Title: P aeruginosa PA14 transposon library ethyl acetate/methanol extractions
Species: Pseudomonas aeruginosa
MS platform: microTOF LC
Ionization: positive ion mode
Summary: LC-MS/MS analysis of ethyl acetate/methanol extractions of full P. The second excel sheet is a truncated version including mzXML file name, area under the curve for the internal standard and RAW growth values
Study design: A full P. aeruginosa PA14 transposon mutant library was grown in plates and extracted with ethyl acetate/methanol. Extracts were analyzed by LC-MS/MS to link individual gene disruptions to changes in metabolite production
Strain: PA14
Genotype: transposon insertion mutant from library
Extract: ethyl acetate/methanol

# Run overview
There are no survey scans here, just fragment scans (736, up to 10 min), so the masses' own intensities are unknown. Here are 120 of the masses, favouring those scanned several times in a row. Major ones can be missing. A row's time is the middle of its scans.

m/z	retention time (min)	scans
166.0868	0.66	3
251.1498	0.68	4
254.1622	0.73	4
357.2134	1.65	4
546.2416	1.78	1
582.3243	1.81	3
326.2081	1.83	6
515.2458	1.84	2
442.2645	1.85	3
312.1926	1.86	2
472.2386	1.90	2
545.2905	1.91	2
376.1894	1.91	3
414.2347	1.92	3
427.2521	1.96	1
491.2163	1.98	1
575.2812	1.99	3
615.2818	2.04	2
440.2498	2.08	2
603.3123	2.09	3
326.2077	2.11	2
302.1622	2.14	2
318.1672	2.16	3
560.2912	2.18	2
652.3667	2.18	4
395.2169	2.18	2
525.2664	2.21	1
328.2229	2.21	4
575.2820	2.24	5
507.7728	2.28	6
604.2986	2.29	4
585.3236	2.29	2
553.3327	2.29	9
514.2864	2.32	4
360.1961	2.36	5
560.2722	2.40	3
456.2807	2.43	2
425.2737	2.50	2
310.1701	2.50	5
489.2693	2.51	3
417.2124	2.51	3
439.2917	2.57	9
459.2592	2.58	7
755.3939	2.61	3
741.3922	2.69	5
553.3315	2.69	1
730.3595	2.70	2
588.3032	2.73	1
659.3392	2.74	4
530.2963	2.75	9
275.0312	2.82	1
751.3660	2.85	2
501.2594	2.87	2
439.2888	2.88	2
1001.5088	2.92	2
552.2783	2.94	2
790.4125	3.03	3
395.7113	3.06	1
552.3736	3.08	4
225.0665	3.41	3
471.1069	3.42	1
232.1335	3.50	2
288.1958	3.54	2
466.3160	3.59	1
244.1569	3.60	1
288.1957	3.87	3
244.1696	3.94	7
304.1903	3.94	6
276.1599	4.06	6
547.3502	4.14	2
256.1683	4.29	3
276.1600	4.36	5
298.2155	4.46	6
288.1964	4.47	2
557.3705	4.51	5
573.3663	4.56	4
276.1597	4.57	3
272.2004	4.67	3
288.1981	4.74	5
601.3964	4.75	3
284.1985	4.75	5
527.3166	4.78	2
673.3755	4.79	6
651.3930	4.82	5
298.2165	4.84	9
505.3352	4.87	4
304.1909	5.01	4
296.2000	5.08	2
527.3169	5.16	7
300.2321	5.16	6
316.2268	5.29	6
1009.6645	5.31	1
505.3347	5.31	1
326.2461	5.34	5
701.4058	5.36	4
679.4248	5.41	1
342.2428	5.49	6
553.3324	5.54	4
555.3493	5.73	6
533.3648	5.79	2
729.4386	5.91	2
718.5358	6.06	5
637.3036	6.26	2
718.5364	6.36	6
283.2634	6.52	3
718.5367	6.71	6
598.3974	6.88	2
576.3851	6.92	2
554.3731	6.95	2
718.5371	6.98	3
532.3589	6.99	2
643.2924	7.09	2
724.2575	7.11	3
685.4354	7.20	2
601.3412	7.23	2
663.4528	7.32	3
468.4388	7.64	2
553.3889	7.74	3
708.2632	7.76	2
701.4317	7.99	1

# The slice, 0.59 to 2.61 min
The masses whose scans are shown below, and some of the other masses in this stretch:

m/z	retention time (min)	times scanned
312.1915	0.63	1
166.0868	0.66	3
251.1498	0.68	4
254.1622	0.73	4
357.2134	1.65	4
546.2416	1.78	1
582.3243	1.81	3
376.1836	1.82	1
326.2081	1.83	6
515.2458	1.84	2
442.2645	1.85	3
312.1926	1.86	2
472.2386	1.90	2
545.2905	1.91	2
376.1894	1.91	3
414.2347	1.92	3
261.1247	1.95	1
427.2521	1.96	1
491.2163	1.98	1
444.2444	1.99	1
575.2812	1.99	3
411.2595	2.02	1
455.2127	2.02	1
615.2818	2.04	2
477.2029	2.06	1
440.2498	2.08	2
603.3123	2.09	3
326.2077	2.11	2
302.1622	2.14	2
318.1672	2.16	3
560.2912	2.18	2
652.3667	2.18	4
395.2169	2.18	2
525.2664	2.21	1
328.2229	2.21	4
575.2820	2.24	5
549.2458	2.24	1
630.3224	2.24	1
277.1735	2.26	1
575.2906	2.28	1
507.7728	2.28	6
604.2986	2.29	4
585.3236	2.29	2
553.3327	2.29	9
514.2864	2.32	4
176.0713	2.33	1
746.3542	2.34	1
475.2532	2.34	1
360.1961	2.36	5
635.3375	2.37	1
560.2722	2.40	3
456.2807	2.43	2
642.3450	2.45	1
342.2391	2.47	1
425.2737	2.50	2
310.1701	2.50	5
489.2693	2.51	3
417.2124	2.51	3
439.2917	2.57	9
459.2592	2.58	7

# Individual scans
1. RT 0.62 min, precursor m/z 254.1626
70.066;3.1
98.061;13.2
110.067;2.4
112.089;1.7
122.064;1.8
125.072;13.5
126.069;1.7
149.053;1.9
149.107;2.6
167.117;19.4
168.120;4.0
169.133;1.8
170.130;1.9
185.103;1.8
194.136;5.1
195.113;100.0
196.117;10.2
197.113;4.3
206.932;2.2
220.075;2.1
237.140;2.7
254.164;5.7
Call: [M+H]+ of C11H19N5O2; a weak lead is Verpacamide A, NC(N)=NCCCC1NC(=O)C2CCCN2C1=O or something close to it. Estimated probability 0.65. Likely class: Carboxylic acids and derivatives.
Annotated peaks: 195.113 = C10H15N2O2+; 167.117 = C9H15N2O+; 125.072 = C6H9N2O+; 98.061 = C5H8NO+

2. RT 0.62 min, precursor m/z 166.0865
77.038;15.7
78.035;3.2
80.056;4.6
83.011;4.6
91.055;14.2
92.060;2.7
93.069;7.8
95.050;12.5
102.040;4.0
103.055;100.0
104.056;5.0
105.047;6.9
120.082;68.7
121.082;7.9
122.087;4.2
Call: [M+H]+ of C9H11NO2; best candidate, uncertain: Phenylalanine, NC(Cc1ccccc1)C(=O)O. Estimated probability 0.66.
Possible structures for C9H11NO2 [M+H]+ (probability): Phenylalanine, NC(Cc1ccccc1)C(=O)O 0.66; something else 0.34
Annotated peaks: 120.082 = C8H10N+; 103.055 = C8H7+; 95.050 = C6H7O+; 93.069 = C7H9+; 91.055 = C7H7+; 77.038 = C6H5+

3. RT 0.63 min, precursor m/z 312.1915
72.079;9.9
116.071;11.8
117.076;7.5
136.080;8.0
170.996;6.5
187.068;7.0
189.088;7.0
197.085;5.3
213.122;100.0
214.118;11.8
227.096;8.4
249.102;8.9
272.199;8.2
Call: [M+H]+ of C15H25N3O4; a weak lead is Val-pro-pro, CC(C)C(N)C(=O)N1CCCC1C(=O)N1CCCC1C(=O)O or something close to it. Estimated probability 0.68.
Annotated peaks: 214.118 = C9H16N3O3+; 213.122 = C10H17N2O3+; 189.088 = C7H13N2O4+; 116.071 = C5H10NO2+; 72.079 = C4H10N+

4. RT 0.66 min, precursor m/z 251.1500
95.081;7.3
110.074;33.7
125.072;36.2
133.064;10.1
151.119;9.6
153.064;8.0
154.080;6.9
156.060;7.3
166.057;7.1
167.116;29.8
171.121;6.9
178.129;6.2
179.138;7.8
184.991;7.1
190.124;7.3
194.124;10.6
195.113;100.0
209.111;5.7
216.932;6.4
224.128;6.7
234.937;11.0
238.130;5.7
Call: C12H19N4O2+; most likely C12H18N4O2 as [M+H]+. No structure assigned. Estimated probability 0.80. Likely class: Carboxylic acids and derivatives.
Possible structures for C12H18N4O2 [M+H]+ (probability): Cyclo(histidyl-leucyl), CC(C)CC1NC(=O)C(Cc2cnc[nH]2)NC1=O 0.37; something else 0.63
Annotated peaks: 195.113 = C10H15N2O2+; 167.116 = C9H15N2O+; 153.064 = C7H9N2O2+; 151.119 = C4H15N4O2+; 133.064 = C9H9O+; 125.072 = C6H9N2O+

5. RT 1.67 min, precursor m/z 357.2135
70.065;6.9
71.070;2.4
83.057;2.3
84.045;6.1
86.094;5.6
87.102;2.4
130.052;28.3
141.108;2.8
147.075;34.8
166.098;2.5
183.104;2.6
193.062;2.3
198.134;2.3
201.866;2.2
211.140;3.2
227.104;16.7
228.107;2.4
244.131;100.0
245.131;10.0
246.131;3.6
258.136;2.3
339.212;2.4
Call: [M+H]+ of C16H28N4O5; a weak lead is Ile-Pro-Gln, CCC(C)C(N)C(=O)N1CCCC1C(=O)NC(CCC(N)=O)C(=O)O or something close to it. Estimated probability 0.52.
Possible structures for C16H28N4O5 [M+H]+ (probability): Ile-Pro-Gln, CCC(C)C(N)C(=O)N1CCCC1C(=O)NC(CCC(N)=O)C(=O)O 0.38; Leu-Pro-Gln, CC(C)CC(N)C(=O)N1CCCC1C(=O)NC(CCC(N)=O)C(=O)O 0.20; something else 0.42
Annotated peaks: 227.104 = C10H15N2O4+; 147.075 = C5H11N2O3+; 84.045 = C4H6NO+; 70.065 = C4H8N+

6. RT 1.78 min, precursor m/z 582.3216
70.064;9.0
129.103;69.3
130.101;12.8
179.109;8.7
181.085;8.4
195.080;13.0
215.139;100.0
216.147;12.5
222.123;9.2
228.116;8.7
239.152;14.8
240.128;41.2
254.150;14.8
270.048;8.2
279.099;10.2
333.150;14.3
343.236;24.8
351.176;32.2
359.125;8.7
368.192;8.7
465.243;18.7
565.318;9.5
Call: C26H44N7O8+; most likely C26H43N7O8 as [M+H]+. No structure assigned. Estimated probability 0.91. Likely class: Polypeptides. This scan alone may not settle the call.
Possible structures for C26H43N7O8 [M+H]+ (probability): CC(C)C(NC(=O)C1CCCN1C(=O)C(CCCCN)NC(=O)C(CCC(N)=O)NC(=O)C1CCC(=O)N1)C(=O)O (in silico) 0.15; something else 0.85
Annotated peaks: 333.150 = C11H21N6O6+; 254.150 = C12H20N3O3+; 240.128 = C6H18N5O5+; 222.123 = C11H16N3O2+; 215.139 = C10H19N2O3+; 195.080 = C14H11O+; 179.109 = C11H15O2+; 129.103 = C6H13N2O+; 70.064 = C4H8N+

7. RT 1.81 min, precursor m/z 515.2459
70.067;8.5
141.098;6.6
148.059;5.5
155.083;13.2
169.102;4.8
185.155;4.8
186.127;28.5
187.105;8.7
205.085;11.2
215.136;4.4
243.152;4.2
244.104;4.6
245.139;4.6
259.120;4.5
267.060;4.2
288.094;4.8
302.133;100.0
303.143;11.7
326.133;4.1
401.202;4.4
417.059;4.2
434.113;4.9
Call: C21H35N6O9+; most likely C21H34N6O9 as [M+H]+. No structure assigned. This scan alone may not settle the call. Estimated probability 0.81.
Possible structures for C21H34N6O9 [M+H]+ (probability): CC(C)C(NC(=O)C(N)CC(N)=O)C(=O)N1CCCC1C(=O)NCC(=O)NC(CCC(=O)O)C(=O)O (in silico) 0.17; something else 0.83
Annotated peaks: 288.094 = C9H14N5O6+; 186.127 = C13H16N+; 185.155 = C11H21O2+

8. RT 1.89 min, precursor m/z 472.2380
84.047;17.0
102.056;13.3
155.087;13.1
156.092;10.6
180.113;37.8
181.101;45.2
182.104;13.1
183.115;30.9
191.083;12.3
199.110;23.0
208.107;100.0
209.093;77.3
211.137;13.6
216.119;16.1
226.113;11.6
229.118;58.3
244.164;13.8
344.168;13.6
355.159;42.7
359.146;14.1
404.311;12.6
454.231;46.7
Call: Tentative composition C20H34N5O8+. This scan alone may not settle the call. Estimated probability 0.86.
Annotated peaks: 454.231 = C20H32N5O7+; 359.146 = C15H23N2O8+; 355.159 = C15H23N4O6+; 244.164 = C11H22N3O3+; 229.118 = C10H17N2O4+; 226.113 = C5H16N5O5+; 209.093 = C10H13N2O3+; 208.107 = C10H14N3O2+; 191.083 = C10H11N2O2+; 183.115 = C14H15+; 181.101 = C14H13+; 180.113 = C9H14N3O+; 155.087 = C12H11+; 102.056 = C4H8NO2+

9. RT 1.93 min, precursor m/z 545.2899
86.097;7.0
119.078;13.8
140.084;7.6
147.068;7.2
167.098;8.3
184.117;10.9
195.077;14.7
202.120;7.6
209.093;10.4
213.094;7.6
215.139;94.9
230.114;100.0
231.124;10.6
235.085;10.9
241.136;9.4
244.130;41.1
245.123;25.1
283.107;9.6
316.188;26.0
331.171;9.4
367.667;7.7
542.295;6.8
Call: Tentative composition C23H41N6O9+. This scan alone may not settle the call. Estimated probability 0.62.
Possible structures for C23H40N6O9 [M+H]+ (probability): CC(C)C(NC(=O)C1CCCN1C(=O)C(NC(=O)C(CCC(N)=O)NC(=O)C(N)C(C)O)C(C)O)C(=O)O (in silico) 0.10; something else 0.90
Annotated peaks: 283.107 = C16H15N2O3+; 245.123 = C9H17N4O4+; 244.130 = C10H18N3O4+; 241.136 = C15H17N2O+; 230.114 = C9H16N3O4+; 215.139 = C10H19N2O3+; 209.093 = C10H13N2O3+; 195.077 = C9H11N2O3+; 86.097 = C5H12N+

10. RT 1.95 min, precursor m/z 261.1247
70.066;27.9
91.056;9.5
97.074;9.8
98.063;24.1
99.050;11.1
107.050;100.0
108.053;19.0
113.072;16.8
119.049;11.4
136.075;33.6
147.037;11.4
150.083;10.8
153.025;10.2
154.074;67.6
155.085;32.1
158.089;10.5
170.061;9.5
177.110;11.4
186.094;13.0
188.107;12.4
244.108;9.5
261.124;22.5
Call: [M+H]+ of C14H16N2O3; a weak lead is cyclo(tyrosyl-prolyl), O=C1NC(Cc2ccc(O)cc2)C(=O)N2CCCC12 or something close to it. Estimated probability 0.58. Likely class: Carboxylic acids and derivatives.
Annotated peaks: 261.124 = precursor; 188.107 = C12H14NO+; 170.061 = C11H8NO+; 155.085 = C12H11+; 136.075 = C8H10NO+; 119.049 = C8H7O+; 113.072 = C5H9N2O+; 107.050 = C7H7O+; 97.074 = C5H9N2+; 70.066 = C4H8N+

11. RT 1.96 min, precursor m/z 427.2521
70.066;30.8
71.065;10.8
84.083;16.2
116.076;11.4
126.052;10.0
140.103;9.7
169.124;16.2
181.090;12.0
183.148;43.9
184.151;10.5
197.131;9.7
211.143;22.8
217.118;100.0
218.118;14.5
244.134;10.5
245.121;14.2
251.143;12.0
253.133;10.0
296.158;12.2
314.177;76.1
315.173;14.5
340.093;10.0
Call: C20H35N4O6+; most likely C20H34N4O6 as [M+H]+. No structure assigned. This scan alone may not settle the call. Estimated probability 0.79.
Possible structures for C20H34N4O6 [M+H]+ (probability): CCC(C)C(N)C(=O)N1CCCC1C(=O)N1CCCC1C(=O)NC(C(=O)O)C(C)O (in silico) 0.09; CC(C)CC(N)C(=O)N1CCCC1C(=O)N1CCCC1C(=O)NC(C(=O)O)C(C)O (in silico) 0.05; something else 0.86
Annotated peaks: 315.173 = C18H23N2O3+; 314.177 = C19H24NO3+; 296.158 = C14H22N3O4+; 251.143 = C18H19O+; 245.121 = C9H17N4O4+; 217.118 = C9H17N2O4+; 183.148 = C10H19N2O+; 169.124 = C10H17O2+; 70.066 = C4H8N+

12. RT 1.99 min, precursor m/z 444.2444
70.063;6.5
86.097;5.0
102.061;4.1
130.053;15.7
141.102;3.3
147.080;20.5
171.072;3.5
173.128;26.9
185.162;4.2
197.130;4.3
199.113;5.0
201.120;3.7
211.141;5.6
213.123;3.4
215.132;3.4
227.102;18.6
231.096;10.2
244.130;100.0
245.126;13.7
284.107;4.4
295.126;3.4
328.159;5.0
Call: C19H34N5O7+; most likely C19H33N5O7 as [M+H]+. No structure assigned. This scan alone may not settle the call. Estimated probability 0.84.
Possible structures for C19H33N5O7 [M+H]+ (probability): CC(C)C(NC(=O)C(N)C(C)O)C(=O)N1CCCC1C(=O)NC(CCC(N)=O)C(=O)O (in silico) 0.06; CCC(C)C(NC(=O)C(N)CO)C(=O)N1CCCC1C(=O)NC(CCC(N)=O)C(=O)O (in silico) 0.04; something else 0.90
Annotated peaks: 328.159 = C13H22N5O5+; 245.126 = C9H17N4O4+; 244.130 = C10H18N3O4+; 227.102 = C10H15N2O4+; 211.141 = C6H19N4O4+; 199.113 = C14H15O+; 173.128 = C8H17N2O2+; 147.080 = C10H11O+; 86.097 = C5H12N+

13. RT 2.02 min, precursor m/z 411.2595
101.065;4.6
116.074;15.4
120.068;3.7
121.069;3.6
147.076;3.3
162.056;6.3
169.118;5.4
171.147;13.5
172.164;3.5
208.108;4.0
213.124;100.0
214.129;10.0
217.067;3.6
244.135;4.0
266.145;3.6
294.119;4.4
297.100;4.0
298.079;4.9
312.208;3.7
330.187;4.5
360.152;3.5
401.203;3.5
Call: Likely CC(C)C(N)C(=O)NC(C(=O)N1CCCC1C(=O)N1CCCC1C(=O)O)C(C)C or a close isomer (C20H34N4O5, [M+H]+). Estimated probability 0.73. Likely class: Polypeptides.
Annotated peaks: 213.124 = C10H17N2O3+; 171.147 = C9H19N2O+; 162.056 = C9H8NO2+

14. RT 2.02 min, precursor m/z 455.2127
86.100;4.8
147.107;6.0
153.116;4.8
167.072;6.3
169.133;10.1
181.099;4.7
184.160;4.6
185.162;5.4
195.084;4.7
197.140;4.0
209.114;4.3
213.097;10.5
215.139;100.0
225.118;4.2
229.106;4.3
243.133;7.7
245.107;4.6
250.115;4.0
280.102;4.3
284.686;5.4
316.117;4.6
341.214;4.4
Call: C20H31N4O8+; most likely C20H30N4O8 as [M+H]+. No structure assigned. This scan alone may not settle the call. Estimated probability 0.85.
Possible structures for C20H30N4O8 [M+H]+ (probability): CC(C)C(NC(=O)C1CCCN1C(=O)C(CCC(=O)O)NC(=O)C1CCC(=O)N1)C(=O)O (in silico) 0.13; something else 0.87
Annotated peaks: 341.214 = C16H29N4O4+; 280.102 = C10H18NO8+; 243.133 = C11H19N2O4+; 225.118 = C6H17N4O5+; 215.139 = C10H19N2O3+; 209.114 = C7H17N2O5+; 197.140 = C9H17N4O+; 169.133 = C9H17N2O+; 167.072 = C9H11O3+

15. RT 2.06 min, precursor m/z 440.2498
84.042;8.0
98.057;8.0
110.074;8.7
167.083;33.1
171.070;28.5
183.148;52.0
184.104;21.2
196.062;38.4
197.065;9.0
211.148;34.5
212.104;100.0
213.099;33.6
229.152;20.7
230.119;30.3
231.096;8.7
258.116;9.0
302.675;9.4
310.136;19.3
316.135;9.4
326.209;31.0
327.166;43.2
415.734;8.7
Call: C20H34N5O6+; most likely C20H33N5O6 as [M+H]+. No structure assigned. This scan alone may not settle the call. Estimated probability 0.87.
Possible structures for C20H33N5O6 [M+H]+ (probability): CCC(C)C(N)C(=O)N1CCCC1C(=O)NC(CC(N)=O)C(=O)N1CCCC1C(=O)O (in silico) 0.05; CC(C)CC(N)C(=O)N1CCCC1C(=O)NC(CC(N)=O)C(=O)N1CCCC1C(=O)O (in silico) 0.05; something else 0.90
Annotated peaks: 327.166 = C14H23N4O5+; 326.209 = C16H28N3O4+; 310.136 = C14H20N3O5+; 231.096 = C9H15N2O5+; 230.119 = C14H16NO2+; 213.099 = C8H13N4O3+; 212.104 = C9H14N3O3+; 211.148 = C16H19+; 183.148 = C10H19N2O+; 167.083 = C8H11N2O2+

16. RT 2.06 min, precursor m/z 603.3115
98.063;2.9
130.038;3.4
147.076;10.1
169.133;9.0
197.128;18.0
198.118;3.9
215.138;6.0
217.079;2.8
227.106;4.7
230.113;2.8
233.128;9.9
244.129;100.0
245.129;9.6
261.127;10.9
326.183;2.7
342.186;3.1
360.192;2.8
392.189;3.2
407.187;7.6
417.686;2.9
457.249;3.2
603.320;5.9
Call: Likely CC(C)C(N)C(=O)N1CCCC1C(=O)NC(Cc1ccc(O)cc1)C(=O)N1CCCC1C(=O)NC(CCC(N)=O)C(=O)O or a close isomer (C29H42N6O8, [M+H]+). Estimated probability 0.72. Likely class: Polypeptides.
Annotated peaks: 603.320 = precursor; 245.129 = C14H17N2O2+; 244.129 = C10H18N3O4+; 233.128 = C13H17N2O2+; 215.138 = C10H19N2O3+; 197.128 = C10H17N2O2+; 169.133 = C9H17N2O+; 147.076 = C5H11N2O3+

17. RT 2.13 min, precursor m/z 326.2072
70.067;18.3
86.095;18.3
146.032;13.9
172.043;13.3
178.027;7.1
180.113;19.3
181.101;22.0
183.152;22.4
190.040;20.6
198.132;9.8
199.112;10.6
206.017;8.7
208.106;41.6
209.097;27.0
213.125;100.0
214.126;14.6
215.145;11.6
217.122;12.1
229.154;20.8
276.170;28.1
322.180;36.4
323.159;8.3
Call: Tentative composition C16H28N3O4+. This scan alone may not settle the call. Estimated probability 0.73.
Possible structures for C16H27N3O4 [M+H]+ (probability): Ile-Pro-Pro, CCC(C)C(N)C(=O)N1CCCC1C(=O)N1CCCC1C(=O)O 0.19; Leu-Pro-Pro, CC(C)CC(N)C(=O)N1CCCC1C(=O)N1CCCC1C(=O)O 0.16; Pro-Ile-Pro, CCC(C)C(NC(=O)C1CCCN1)C(=O)N1CCCC1C(=O)O 0.05; Pro-Leu-Pro, CC(C)CC(NC(=O)C1CCCN1)C(=O)N1CCCC1C(=O)O 0.04; something else 0.56
Annotated peaks: 276.170 = C15H22N3O2+; 229.154 = C11H21N2O3+; 217.122 = C14H17O2+; 215.145 = C15H19O+; 208.106 = C10H14N3O2+; 199.112 = C14H15O+; 181.101 = C14H13+; 180.113 = C9H14N3O+; 86.095 = C5H12N+; 70.067 = C4H8N+

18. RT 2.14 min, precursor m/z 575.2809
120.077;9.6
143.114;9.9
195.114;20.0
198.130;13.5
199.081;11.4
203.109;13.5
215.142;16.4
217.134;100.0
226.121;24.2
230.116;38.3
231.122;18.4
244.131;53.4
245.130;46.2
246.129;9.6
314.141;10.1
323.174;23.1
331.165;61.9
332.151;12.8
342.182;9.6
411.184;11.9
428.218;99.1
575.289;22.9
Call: Tentative composition C27H39N6O8+. This scan alone may not settle the call. Estimated probability 0.68.
Possible structures for C27H38N6O8 [M+H]+ (probability): NC(=O)CCC(NC(=O)C1CCCN1C(=O)C1CCCN1C(=O)C(N)Cc1ccccc1)C(=O)NC(CO)C(=O)O 0.24; something else 0.76
Annotated peaks: 575.289 = precursor; 332.151 = C18H22NO5+; 246.129 = C18H16N+; 217.134 = C13H17N2O+; 203.109 = C13H15O2+; 198.130 = C14H16N+; 195.114 = C10H15N2O2+; 120.077 = C3H10N3O2+

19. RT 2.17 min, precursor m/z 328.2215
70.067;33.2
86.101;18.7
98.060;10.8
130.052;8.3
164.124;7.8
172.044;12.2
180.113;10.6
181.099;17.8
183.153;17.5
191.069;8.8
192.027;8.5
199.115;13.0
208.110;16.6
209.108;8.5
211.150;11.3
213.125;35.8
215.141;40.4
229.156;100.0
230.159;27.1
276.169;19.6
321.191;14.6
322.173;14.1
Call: Tentative composition C16H30N3O4+. Estimated probability 0.83.
Possible structures for C16H29N3O4 [M+H]+ (probability): CCC(C)C(NC(=O)C1CCCN1C(=O)C(N)C(C)C)C(=O)O 0.21; Diprotin B, CC(C)CC(NC(=O)C1CCCN1C(=O)C(N)C(C)C)C(=O)O 0.16; Ile-Pro-Val, CCC(C)C(N)C(=O)N1CCCC1C(=O)NC(C(=O)O)C(C)C 0.12; something else 0.51
Annotated peaks: 276.169 = C15H22N3O2+; 229.156 = C11H21N2O3+; 213.125 = C10H17N2O3+; 181.099 = C9H13N2O2+; 180.113 = C9H14N3O+; 98.060 = C5H8NO+

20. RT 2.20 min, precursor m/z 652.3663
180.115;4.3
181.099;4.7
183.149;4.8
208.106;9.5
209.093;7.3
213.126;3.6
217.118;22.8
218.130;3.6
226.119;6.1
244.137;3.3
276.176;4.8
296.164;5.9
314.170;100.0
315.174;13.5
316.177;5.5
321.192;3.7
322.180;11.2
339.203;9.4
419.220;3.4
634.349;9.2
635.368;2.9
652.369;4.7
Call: C30H50N7O9+; most likely C30H49N7O9 as [M+H]+. No structure assigned. Estimated probability 0.88. Likely class: Polypeptides.
Possible structures for C30H49N7O9 [M+H]+ (probability): CC(C)CC(NC(=O)C1CCCN1C(=O)C(N)CCC(N)=O)C(=O)N1CCCC1C(=O)N1CCCC1C(=O)NC(C(=O)O)C(C)O (in silico) 0.13; something else 0.87
Annotated peaks: 652.369 = precursor; 634.349 = C30H48N7O8+; 226.119 = C10H16N3O3+; 209.093 = C10H13N2O3+; 183.149 = C10H19N2O+; 181.099 = C9H13N2O2+

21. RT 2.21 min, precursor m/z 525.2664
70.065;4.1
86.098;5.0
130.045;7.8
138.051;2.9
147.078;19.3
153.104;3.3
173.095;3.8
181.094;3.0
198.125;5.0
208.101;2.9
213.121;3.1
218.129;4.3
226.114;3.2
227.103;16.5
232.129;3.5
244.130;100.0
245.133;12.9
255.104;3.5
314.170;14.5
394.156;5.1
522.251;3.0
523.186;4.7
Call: C23H37N6O8+; most likely C23H36N6O8 as [M+H]+. No structure assigned. Estimated probability 0.85. Likely class: Polypeptides.
Possible structures for C23H36N6O8 [M+H]+ (probability): CC(C)CC(NC(=O)CNC(=O)C1CCC(=O)N1)C(=O)N1CCCC1C(=O)NC(CCC(N)=O)C(=O)O (in silico) 0.06; CCC(C)C(NC(=O)CNC(=O)C1CCC(=O)N1)C(=O)N1CCCC1C(=O)NC(CCC(N)=O)C(=O)O (in silico) 0.04; something else 0.90
Annotated peaks: 244.130 = C10H18N3O4+; 218.129 = C12H16N3O+; 86.098 = C5H12N+; 70.065 = C4H8N+

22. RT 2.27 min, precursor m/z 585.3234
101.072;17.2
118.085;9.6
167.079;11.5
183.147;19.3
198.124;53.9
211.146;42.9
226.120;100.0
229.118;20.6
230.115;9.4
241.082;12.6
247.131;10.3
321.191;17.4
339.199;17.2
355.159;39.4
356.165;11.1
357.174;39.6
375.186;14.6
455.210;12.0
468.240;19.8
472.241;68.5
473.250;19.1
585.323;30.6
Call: C26H45N6O9+; most likely C26H44N6O9 as [M+H]+. No structure assigned. This scan alone may not settle the call. Estimated probability 0.87.
Possible structures for C26H44N6O9 [M+H]+ (probability): CCC(C)C(N)C(=O)N1CCCC1C(=O)NC(CCC(N)=O)C(=O)NC(CCC(=O)O)C(=O)NC(C(=O)O)C(C)C (in silico) 0.06; CC(C)CC(N)C(=O)N1CCCC1C(=O)NC(CCC(N)=O)C(=O)NC(CCC(=O)O)C(=O)NC(C(=O)O)C(C)C (in silico) 0.04; something else 0.90
Annotated peaks: 585.323 = precursor; 468.240 = C21H34N5O7+; 455.210 = C20H31N4O8+; 356.165 = C12H26N3O9+; 198.124 = C9H16N3O2+; 118.085 = C5H12NO2+; 101.072 = C4H9N2O+

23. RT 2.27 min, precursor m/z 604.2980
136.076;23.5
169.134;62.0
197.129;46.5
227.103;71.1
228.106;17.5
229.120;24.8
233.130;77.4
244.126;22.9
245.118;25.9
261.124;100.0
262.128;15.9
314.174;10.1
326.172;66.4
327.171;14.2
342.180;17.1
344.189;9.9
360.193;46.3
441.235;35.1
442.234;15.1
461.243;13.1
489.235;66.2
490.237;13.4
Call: Likely beta-casochemotide-1, CC(C)C(NC(=O)C1CCCN1C(=O)C(N)Cc1ccc(O)cc1)C(=O)NC(CCC(=O)O)C(=O)N1CCCC1C(=O)O or a close isomer (C29H41N5O9, [M+H]+). Estimated probability 0.72. Likely class: Polypeptides.
Annotated peaks: 489.235 = C24H33N4O7+; 245.118 = C15H17O3+; 227.103 = C10H15N2O4+; 197.129 = C10H17N2O2+; 169.134 = C9H17N2O+; 136.076 = C8H10NO+

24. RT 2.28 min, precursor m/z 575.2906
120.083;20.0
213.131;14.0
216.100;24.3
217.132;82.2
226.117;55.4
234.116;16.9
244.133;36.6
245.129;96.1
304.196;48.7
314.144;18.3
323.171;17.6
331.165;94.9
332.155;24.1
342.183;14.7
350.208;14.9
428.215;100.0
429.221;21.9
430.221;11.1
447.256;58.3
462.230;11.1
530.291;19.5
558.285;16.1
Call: [M+H]+ of C27H38N6O8; a weak lead is NC(=O)CCC(NC(=O)C1CCCN1C(=O)C1CCCN1C(=O)C(N)Cc1ccccc1)C(=O)NC(CO)C(=O)O or something close to it. This scan alone may not settle the call. Estimated probability 0.55.
Annotated peaks: 462.230 = C22H32N5O6+; 332.155 = C12H22N5O6+; 314.144 = C12H20N5O5+; 304.196 = C12H26N5O4+; 245.129 = C14H17N2O2+; 244.133 = C15H18NO2+; 226.117 = C10H16N3O3+

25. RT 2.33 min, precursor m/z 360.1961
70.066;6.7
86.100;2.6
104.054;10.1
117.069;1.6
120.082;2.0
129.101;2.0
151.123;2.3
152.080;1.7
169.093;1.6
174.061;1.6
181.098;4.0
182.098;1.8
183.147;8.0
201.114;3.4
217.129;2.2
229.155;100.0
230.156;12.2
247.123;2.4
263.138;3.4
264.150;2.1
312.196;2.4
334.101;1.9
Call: C16H30N3O4S+; most likely C16H29N3O4S as [M+H]+. No structure assigned. Estimated probability 0.90.
Possible structures for C16H29N3O4S [M+H]+ (probability): Met-Pro-Ile, CCC(C)C(NC(=O)C1CCCN1C(=O)C(N)CCSC)C(=O)O 0.26; Met-Pro-Leu, CSCCC(N)C(=O)N1CCCC1C(=O)NC(CC(C)C)C(=O)O 0.21; something else 0.53
Annotated peaks: 229.155 = C11H21N2O3+; 183.147 = C10H19N2O+; 181.098 = C9H13N2O2+; 104.054 = C4H10NS+; 70.066 = C4H8N+

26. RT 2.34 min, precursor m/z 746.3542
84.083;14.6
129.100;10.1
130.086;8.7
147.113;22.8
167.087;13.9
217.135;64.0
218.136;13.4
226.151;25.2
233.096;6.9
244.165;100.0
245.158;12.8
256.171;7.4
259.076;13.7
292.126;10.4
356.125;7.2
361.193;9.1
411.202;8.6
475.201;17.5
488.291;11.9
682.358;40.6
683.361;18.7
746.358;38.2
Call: C35H52N7O9S+; most likely C35H51N7O9S as [M+H]+. No structure assigned. Estimated probability 0.81. Likely class: Polypeptides.
Possible structures for C35H51N7O9S [M+H]+ (probability): CS(=O)CCC(NC(=O)C1CCC(=O)N1)C(=O)N1CCCC1C(=O)NC(Cc1ccccc1)C(=O)N1CCCC1C(=O)NC(CCCCN)C(=O)O (in silico) 0.19; something else 0.81
Annotated peaks: 746.358 = precursor; 245.158 = C13H25O2S+; 244.165 = C11H22N3O3+; 226.151 = C6H20N5O4+; 147.113 = C6H15N2O2+; 130.086 = C6H12NO2+

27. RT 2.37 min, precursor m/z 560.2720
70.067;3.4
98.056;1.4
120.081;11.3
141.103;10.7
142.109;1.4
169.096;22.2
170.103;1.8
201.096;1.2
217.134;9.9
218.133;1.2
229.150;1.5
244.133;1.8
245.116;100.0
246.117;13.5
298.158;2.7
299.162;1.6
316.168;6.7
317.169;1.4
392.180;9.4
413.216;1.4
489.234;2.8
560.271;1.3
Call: Likely CC(N)C(=O)N1CCCC1C(=O)NC(Cc1ccccc1)C(=O)N1CCCC1C(=O)NC(CCC(=O)O)C(=O)O or a close isomer (C27H37N5O8, [M+H]+). Estimated probability 0.78. Likely class: Polypeptides.
Annotated peaks: 560.271 = precursor; 217.134 = C13H17N2O+; 169.096 = C8H13N2O2+; 141.103 = C7H13N2O+; 120.081 = C8H10N+

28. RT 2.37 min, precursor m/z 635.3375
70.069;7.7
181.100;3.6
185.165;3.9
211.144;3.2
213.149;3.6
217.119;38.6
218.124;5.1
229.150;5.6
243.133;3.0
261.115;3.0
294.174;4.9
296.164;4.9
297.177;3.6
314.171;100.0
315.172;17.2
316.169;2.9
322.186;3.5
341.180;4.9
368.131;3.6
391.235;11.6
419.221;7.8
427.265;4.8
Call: Tentative composition C30H47N6O9+. This ion alone may not settle the call. Estimated probability 0.66.

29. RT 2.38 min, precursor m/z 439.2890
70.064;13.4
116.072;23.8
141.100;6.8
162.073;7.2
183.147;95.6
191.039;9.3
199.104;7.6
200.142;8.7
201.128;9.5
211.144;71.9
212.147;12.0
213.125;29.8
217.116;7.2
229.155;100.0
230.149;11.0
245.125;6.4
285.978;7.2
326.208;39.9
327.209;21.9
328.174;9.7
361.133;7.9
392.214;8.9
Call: C22H39N4O5+; most likely C22H38N4O5 as [M+H]+. No structure assigned. This scan alone may not settle the call. Estimated probability 0.81.
Possible structures for C22H38N4O5 [M+H]+ (probability): CCC(C)C(N)C(=O)N1CCCC1C(=O)NC(CC(C)C)C(=O)N1CCCC1C(=O)O (in silico) 0.06; CC(C)CC(N)C(=O)N1CCCC1C(=O)NC(CC(C)C)C(=O)N1CCCC1C(=O)O (in silico) 0.05; CCC(C)C(NC(=O)C1CCCN1C(=O)C(N)CC(C)C)C(=O)N1CCCC1C(=O)O (in silico) 0.03; something else 0.86
Annotated peaks: 327.209 = C20H27N2O2+; 245.125 = C9H17N4O4+; 230.149 = C10H20N3O3+; 229.155 = C11H21N2O3+; 217.116 = C9H17N2O4+; 211.144 = C11H19N2O2+; 201.128 = C14H17O+; 200.142 = C14H18N+; 199.104 = C4H15N4O5+; 191.039 = C4H7N4O5+; 183.147 = C10H19N2O+; 141.100 = C7H13N2O+; 116.072 = C5H10NO2+; 70.064 = C4H8N+

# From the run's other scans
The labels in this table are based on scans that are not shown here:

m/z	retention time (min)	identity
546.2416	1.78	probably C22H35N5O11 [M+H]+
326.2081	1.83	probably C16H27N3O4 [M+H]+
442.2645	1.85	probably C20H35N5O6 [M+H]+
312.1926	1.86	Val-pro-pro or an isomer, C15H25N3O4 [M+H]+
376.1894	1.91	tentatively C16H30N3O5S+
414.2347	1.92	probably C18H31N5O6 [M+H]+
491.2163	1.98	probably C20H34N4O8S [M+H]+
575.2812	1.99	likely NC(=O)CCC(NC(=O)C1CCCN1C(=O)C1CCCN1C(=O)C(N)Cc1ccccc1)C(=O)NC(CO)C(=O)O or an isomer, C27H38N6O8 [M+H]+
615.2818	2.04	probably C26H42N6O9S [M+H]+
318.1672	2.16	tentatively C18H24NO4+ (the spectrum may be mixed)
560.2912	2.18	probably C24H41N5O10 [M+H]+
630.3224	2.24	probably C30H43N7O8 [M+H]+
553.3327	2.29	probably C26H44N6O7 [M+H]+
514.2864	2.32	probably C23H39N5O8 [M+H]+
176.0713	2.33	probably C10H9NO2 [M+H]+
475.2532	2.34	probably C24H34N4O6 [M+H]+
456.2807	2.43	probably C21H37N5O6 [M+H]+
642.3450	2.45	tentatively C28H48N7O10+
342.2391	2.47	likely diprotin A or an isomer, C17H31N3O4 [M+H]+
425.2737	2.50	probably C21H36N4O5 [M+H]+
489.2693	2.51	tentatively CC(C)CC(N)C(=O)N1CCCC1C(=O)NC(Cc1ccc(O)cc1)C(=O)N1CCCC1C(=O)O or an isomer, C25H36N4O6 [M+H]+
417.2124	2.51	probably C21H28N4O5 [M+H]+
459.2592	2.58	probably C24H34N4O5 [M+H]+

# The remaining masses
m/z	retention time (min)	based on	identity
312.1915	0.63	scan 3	tentatively Val-pro-pro or an isomer, C15H25N3O4 [M+H]+
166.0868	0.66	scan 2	tentatively Phenylalanine, C9H11NO2 [M+H]+
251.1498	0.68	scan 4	probably C12H18N4O2 [M+H]+
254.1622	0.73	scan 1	tentatively Verpacamide A or an isomer, C11H19N5O2 [M+H]+
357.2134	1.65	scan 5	tentatively Ile-Pro-Gln or an isomer, C16H28N4O5 [M+H]+
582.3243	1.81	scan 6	probably C26H43N7O8 [M+H]+
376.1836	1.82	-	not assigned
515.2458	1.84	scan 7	probably C21H34N6O9 [M+H]+
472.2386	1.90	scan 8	tentatively C20H34N5O8+
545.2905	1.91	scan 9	tentatively C23H41N6O9+
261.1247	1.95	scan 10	tentatively cyclo(tyrosyl-prolyl) or an isomer, C14H16N2O3 [M+H]+
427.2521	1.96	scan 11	probably C20H34N4O6 [M+H]+
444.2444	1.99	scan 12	probably C19H33N5O7 [M+H]+
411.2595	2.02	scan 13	likely CC(C)C(N)C(=O)NC(C(=O)N1CCCC1C(=O)N1CCCC1C(=O)O)C(C)C or an isomer, C20H34N4O5 [M+H]+
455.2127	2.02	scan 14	probably C20H30N4O8 [M+H]+
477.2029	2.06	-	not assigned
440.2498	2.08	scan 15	probably C20H33N5O6 [M+H]+
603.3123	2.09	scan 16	likely CC(C)C(N)C(=O)N1CCCC1C(=O)NC(Cc1ccc(O)cc1)C(=O)N1CCCC1C(=O)NC(CCC(N)=O)C(=O)O or an isomer, C29H42N6O8 [M+H]+
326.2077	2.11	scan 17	tentatively C16H28N3O4+
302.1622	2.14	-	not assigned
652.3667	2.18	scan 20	probably C30H49N7O9 [M+H]+
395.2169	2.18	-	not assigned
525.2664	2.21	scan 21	probably C23H36N6O8 [M+H]+
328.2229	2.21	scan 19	tentatively C16H30N3O4+
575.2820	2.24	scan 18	tentatively C27H39N6O8+
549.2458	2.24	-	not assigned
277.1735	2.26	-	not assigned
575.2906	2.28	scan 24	tentatively NC(=O)CCC(NC(=O)C1CCCN1C(=O)C1CCCN1C(=O)C(N)Cc1ccccc1)C(=O)NC(CO)C(=O)O or an isomer, C27H38N6O8 [M+H]+
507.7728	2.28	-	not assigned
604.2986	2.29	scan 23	likely beta-casochemotide-1 or an isomer, C29H41N5O9 [M+H]+
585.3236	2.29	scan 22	probably C26H44N6O9 [M+H]+
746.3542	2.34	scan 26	probably C35H51N7O9S [M+H]+
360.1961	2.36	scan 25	probably C16H29N3O4S [M+H]+
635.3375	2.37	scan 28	tentatively C30H47N6O9+
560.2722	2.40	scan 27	likely CC(N)C(=O)N1CCCC1C(=O)NC(Cc1ccccc1)C(=O)N1CCCC1C(=O)NC(CCC(=O)O)C(=O)O or an isomer, C27H37N5O8 [M+H]+
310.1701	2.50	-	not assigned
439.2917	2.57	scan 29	probably C22H38N4O5 [M+H]+